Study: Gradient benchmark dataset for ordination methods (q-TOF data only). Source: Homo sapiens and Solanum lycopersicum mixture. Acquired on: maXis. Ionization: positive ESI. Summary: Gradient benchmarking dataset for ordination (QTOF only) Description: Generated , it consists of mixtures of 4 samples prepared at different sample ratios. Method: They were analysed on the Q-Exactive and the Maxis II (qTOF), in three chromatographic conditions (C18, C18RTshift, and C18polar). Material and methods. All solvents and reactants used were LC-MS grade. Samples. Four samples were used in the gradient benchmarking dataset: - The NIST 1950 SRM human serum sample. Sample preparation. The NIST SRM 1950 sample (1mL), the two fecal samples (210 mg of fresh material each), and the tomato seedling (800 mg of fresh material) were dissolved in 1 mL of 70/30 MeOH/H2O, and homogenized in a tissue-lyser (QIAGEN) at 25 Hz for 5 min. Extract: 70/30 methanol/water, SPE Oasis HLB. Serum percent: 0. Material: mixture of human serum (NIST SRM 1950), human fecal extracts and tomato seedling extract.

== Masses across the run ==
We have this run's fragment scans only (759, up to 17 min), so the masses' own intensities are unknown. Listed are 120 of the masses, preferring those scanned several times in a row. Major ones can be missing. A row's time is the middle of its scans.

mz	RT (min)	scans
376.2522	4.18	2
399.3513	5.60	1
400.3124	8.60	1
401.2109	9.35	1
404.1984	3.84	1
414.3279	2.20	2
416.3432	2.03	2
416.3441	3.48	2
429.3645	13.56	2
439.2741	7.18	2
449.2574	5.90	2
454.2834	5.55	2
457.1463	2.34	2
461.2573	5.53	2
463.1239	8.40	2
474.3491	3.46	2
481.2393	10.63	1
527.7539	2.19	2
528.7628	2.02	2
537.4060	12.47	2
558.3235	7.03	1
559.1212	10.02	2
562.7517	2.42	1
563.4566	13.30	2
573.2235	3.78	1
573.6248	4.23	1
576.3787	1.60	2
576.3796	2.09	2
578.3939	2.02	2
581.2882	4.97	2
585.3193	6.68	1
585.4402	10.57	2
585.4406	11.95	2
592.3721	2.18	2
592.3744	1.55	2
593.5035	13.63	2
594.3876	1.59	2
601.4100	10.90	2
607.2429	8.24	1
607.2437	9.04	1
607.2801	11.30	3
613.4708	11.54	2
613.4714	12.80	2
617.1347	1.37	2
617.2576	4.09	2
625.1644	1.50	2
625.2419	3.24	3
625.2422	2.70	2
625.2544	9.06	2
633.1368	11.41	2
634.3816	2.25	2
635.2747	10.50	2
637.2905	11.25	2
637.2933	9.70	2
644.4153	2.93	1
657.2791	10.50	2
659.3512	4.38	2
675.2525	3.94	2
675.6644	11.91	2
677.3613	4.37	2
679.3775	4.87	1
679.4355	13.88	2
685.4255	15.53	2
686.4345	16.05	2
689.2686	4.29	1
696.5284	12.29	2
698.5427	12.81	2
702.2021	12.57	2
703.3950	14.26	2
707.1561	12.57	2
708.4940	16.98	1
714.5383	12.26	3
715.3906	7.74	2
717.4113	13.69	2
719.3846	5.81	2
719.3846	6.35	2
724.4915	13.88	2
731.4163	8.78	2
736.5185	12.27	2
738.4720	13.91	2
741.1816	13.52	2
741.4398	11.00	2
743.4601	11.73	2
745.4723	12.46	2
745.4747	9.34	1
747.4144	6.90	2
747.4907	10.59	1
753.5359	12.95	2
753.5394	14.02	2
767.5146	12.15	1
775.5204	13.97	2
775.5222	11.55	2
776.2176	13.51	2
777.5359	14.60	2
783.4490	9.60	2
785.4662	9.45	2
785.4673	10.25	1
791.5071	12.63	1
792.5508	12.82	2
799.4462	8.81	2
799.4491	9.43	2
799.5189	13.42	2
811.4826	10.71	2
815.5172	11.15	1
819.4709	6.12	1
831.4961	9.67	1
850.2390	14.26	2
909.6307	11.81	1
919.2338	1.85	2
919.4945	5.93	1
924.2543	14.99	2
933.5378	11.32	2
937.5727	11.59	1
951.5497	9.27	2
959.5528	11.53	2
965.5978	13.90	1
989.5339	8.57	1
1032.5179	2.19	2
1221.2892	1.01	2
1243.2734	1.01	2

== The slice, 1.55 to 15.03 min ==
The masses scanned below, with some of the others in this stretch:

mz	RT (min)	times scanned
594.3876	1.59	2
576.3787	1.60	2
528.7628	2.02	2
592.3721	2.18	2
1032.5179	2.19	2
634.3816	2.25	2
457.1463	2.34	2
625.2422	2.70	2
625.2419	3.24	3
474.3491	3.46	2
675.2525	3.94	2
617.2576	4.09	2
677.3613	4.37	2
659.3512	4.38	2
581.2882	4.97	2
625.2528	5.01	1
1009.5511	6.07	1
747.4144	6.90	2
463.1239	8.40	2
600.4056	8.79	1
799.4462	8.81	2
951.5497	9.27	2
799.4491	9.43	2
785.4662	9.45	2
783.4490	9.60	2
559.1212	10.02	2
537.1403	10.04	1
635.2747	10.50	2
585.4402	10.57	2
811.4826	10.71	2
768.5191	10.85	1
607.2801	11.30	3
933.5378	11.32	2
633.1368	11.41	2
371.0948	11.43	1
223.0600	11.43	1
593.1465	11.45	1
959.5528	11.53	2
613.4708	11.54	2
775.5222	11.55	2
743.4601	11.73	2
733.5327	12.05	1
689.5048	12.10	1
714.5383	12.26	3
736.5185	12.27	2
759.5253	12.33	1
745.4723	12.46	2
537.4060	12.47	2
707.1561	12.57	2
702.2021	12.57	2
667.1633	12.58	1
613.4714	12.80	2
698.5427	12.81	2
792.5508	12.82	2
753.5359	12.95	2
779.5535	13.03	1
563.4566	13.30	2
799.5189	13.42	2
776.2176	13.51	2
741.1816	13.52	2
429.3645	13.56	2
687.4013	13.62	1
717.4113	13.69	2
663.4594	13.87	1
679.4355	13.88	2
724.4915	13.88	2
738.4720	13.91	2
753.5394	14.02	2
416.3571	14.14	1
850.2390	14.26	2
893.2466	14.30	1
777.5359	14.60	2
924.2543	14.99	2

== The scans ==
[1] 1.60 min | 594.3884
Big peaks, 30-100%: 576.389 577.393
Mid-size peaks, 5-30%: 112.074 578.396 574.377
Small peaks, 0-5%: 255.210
Ion formula probably C33H54NO8+. The selected precursor is its M+2 isotope peak.

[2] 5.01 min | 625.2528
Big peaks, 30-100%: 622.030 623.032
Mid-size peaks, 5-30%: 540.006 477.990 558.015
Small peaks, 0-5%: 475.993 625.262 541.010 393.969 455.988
Ion formula probably C36H37N2O8+. A better scan would help confirm this. Some main peaks are unassigned, so the spectrum may be mixed.

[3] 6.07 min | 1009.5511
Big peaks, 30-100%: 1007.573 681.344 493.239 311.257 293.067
Ion formula probably C56H81O16+. Confidence 0.51.
Assigned peaks:
- 293.067 C14H13O7+
- 311.257 C19H35O3+
- 681.344 C35H53O13+

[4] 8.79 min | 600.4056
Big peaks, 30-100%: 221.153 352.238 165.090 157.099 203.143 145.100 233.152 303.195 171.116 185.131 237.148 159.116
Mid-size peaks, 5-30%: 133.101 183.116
A weak lead: LPC 24:4, C32H58NO7P, [M+H]+. A better scan would help confirm this. Confidence 0.60.
Assigned peaks:
- 133.101 C10H13+
- 145.100 C11H13+
- 157.099 C12H13+
- 159.116 C12H15+
- 165.090 C10H13O2+
- 171.116 C13H15+
- 185.131 C14H17+
- 203.143 C14H19O+
- 221.153 C14H21O2+
- 233.152 C15H21O2+
- 237.148 C14H21O3+
- 303.195 C19H27O3+

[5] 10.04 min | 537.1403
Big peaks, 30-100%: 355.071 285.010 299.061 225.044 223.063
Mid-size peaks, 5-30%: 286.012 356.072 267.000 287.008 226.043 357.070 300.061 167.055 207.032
Reads as siloxane background ion. Confidence 0.95.

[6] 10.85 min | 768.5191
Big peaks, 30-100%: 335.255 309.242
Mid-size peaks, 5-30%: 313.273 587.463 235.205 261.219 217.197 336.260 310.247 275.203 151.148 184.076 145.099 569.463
C42H75NO9P+; most likely C42H74NO9P as [M+H]+. No structure assigned. Confidence 0.71.
Assigned peaks:
- 145.099 C11H13+
- 151.148 C11H19+
- 184.076 C12H10NO+
- 217.197 C16H25+
- 235.205 C16H27O+
- 261.219 C18H29O+
- 275.203 C18H27O2+
- 309.242 C19H33O3+
- 313.273 C19H37O3+
- 335.255 C21H35O3+

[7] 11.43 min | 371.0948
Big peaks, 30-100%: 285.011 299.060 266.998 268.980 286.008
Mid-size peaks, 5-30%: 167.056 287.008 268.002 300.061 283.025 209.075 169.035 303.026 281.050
Reads as siloxane background ion. Confidence 0.95.

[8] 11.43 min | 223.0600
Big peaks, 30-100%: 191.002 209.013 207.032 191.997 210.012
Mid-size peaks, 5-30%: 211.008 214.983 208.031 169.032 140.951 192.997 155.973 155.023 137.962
The ion is C11H11O5+. May be an in-source fragment. Some main peaks are unassigned, so the spectrum may be mixed.

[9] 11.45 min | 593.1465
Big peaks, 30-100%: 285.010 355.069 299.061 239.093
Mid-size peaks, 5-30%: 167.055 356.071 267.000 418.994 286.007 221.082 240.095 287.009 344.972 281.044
Reads as siloxane background ion. Confidence 0.95.

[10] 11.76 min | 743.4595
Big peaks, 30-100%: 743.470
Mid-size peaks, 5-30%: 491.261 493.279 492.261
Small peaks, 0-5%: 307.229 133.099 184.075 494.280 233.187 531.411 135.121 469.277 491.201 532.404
Ion formula probably C38H68N2O10P+. A better scan would help confirm this.

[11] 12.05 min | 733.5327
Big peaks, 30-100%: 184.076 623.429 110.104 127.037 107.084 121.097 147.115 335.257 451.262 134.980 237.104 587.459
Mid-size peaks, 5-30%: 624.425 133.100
A weak lead: SM 37:7;O2, C42H73N2O6P, [M+H]+. A better scan would help confirm this. Confidence 0.67.
Assigned peaks:
- 107.084 C8H11+
- 121.097 C4H13N2O2+
- 133.100 C10H13+
- 147.115 C11H15+
- 184.076 C12H10NO+
- 451.262 C25H40O5P+

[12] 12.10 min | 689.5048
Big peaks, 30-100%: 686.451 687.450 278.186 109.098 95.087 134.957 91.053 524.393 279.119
Ion formula probably C38H74O8P+. A better scan would help confirm this.

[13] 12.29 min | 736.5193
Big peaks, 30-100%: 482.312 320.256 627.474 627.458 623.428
Ion formula probably C38H75NO10P+. A better scan would help confirm this. Confidence 0.66.
Assigned peaks:
- 320.256 C20H34NO2+
- 623.428 C32H64O9P+
- 627.458 C32H68O9P+
- 627.474 C36H68O6P+

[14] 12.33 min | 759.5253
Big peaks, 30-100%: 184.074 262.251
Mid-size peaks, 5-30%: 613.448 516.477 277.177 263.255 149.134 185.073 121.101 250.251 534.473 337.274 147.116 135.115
A weak lead: PC 32:4;O, C40H72NO9P, [M+NH4]+. A better scan would help confirm this. Confidence 0.67.
Assigned peaks:
- 121.101 C9H13+
- 135.115 C5H15N2O2+
- 147.116 C11H15+
- 149.134 C11H17+
- 250.251 C17H32N+
- 262.251 C18H32N+
- 516.477 C34H62NO2+

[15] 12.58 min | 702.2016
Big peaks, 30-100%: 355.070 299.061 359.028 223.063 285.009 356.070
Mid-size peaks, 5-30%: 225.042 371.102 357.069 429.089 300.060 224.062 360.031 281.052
Reads as siloxane background ion. Confidence 0.95.

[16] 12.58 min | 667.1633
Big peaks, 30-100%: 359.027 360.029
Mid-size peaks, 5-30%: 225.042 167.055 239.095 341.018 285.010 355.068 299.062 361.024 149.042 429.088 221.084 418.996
Reads as siloxane background ion. Confidence 0.95.

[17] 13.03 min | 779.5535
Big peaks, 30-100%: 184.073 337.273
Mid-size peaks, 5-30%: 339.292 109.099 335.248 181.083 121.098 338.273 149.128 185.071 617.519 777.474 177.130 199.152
Ion formula probably C40H80N2O10P+. Confidence 0.60.
Assigned peaks:
- 121.098 C4H13N2O2+
- 149.128 C6H17N2O2+
- 181.083 C5H13N2O5+
- 184.073 C5H15NO4P+

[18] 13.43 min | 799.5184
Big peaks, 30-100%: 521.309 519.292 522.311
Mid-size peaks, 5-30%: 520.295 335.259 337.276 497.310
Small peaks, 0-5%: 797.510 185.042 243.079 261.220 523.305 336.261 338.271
Ion formula probably C45H77NaO8P+. Another ion of the same compound would help confirm this.

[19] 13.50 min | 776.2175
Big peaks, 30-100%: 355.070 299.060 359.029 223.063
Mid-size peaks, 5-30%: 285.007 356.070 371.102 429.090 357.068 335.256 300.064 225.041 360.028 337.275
Reads as siloxane background ion. Confidence 0.95.

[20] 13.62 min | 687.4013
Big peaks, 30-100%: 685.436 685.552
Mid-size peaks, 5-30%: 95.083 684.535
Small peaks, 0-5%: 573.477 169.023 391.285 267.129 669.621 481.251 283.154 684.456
Ion formula probably C44H56NaO5+. Another ion of the same compound would help confirm this.

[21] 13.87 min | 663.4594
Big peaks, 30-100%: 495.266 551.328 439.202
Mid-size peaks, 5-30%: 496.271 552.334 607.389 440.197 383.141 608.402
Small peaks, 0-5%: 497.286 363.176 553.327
[M+H]+ of C42H63O4P, probably Tris(2,4-di-tert-butylphenyl)phosphate, CC(C)(C)c1ccc(OP(=O)(Oc2ccc(C(C)(C)C)cc2C(C)(C)C)Oc2ccc(C(C)(C)C)cc2C(C)(C)C)c(C(C)(C)C)c1. Confidence 0.83. Likely class: Organic phosphoric acids and derivatives.
Assigned peaks:
- 383.141 C22H24O4P+
- 439.202 C26H32O4P+
- 495.266 C30H40O4P+
- 551.328 C34H48O4P+
- 607.389 C38H56O4P+
Structure candidates for C42H63O4P [M+H]+, most likely first:
- Tris(2,4-di-tert-butylphenyl)phosphate, CC(C)(C)c1ccc(OP(=O)(Oc2ccc(C(C)(C)C)cc2C(C)(C)C)Oc2ccc(C(C)(C)C)cc2C(C)(C)C)c(C(C)(C)C)c1 83%
- not listed 17%

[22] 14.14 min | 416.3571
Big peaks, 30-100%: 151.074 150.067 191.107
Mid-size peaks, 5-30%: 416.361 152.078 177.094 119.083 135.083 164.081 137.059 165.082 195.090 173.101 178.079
Ion formula probably C27H46NO2+. A better scan would help confirm this. Confidence 0.60.
Assigned peaks:
- 137.059 C8H9O2+
- 151.074 C9H11O2+
- 191.107 C12H15O2+

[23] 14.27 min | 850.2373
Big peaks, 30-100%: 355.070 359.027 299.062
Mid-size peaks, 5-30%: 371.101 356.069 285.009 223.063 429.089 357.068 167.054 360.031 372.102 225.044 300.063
Reads as siloxane background ion. Confidence 0.95.

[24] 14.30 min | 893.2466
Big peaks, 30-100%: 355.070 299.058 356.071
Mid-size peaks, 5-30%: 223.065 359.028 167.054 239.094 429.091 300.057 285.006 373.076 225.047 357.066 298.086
Reads as siloxane background ion. Confidence 0.95.

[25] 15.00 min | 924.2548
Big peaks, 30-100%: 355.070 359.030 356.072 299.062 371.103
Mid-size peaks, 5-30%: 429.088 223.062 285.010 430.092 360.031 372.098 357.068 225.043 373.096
Reads as siloxane background ion. Confidence 0.95.

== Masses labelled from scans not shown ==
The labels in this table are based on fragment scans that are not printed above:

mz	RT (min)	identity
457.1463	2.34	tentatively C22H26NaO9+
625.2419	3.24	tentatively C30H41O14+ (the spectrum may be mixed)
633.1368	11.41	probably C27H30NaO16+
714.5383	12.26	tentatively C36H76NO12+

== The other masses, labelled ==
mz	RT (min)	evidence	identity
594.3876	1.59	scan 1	perhaps an isotope peak of C33H54NO8+
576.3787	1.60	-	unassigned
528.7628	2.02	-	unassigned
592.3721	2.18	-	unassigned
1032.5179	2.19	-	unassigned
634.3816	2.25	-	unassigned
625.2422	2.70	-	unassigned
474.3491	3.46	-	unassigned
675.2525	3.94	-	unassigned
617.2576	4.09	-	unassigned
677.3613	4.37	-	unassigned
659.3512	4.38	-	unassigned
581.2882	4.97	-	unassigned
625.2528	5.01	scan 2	tentatively C36H37N2O8+ (the spectrum may be mixed)
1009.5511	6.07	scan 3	tentatively C56H81O16+
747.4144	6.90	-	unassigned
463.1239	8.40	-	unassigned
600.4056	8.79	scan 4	tentatively LPC 24:4, C32H58NO7P [M+H]+
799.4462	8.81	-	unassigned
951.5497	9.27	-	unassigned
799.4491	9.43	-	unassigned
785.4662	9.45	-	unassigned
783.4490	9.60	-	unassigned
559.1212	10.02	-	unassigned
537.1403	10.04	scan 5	probably a siloxane background ion
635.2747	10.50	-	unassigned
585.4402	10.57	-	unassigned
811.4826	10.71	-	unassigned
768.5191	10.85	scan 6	probably C42H74NO9P [M+H]+
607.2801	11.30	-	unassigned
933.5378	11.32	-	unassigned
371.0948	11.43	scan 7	probably a siloxane background ion
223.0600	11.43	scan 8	probably C11H11O5+ (the spectrum may be mixed)
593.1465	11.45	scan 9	probably a siloxane background ion
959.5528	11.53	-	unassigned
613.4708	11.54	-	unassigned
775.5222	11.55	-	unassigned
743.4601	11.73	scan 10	tentatively C38H68N2O10P+
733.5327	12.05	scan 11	tentatively SM 37:7;O2, C42H73N2O6P [M+H]+
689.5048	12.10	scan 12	tentatively C38H74O8P+
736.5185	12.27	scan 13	tentatively C38H75NO10P+
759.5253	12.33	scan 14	tentatively PC 32:4;O, C40H72NO9P [M+NH4]+
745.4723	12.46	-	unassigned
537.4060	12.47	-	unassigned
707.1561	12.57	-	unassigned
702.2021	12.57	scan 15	probably a siloxane background ion
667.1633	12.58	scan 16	probably a siloxane background ion
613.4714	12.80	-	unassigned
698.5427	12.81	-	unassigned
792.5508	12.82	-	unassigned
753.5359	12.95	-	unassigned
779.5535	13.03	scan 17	tentatively C40H80N2O10P+
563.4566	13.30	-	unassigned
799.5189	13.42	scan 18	tentatively C45H77NaO8P+
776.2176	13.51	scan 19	probably a siloxane background ion
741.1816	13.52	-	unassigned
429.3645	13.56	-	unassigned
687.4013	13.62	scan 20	tentatively C44H56NaO5+
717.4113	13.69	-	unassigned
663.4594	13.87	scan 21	likely Tris(2,4-di-tert-butylphenyl)phosphate, C42H63O4P [M+H]+, usually a lab contaminant
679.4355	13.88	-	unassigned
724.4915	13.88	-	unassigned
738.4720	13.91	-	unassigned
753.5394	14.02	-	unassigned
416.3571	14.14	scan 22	tentatively C27H46NO2+
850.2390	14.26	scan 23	probably a siloxane background ion
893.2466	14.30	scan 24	probably a siloxane background ion
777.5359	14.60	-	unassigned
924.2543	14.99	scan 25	probably a siloxane background ion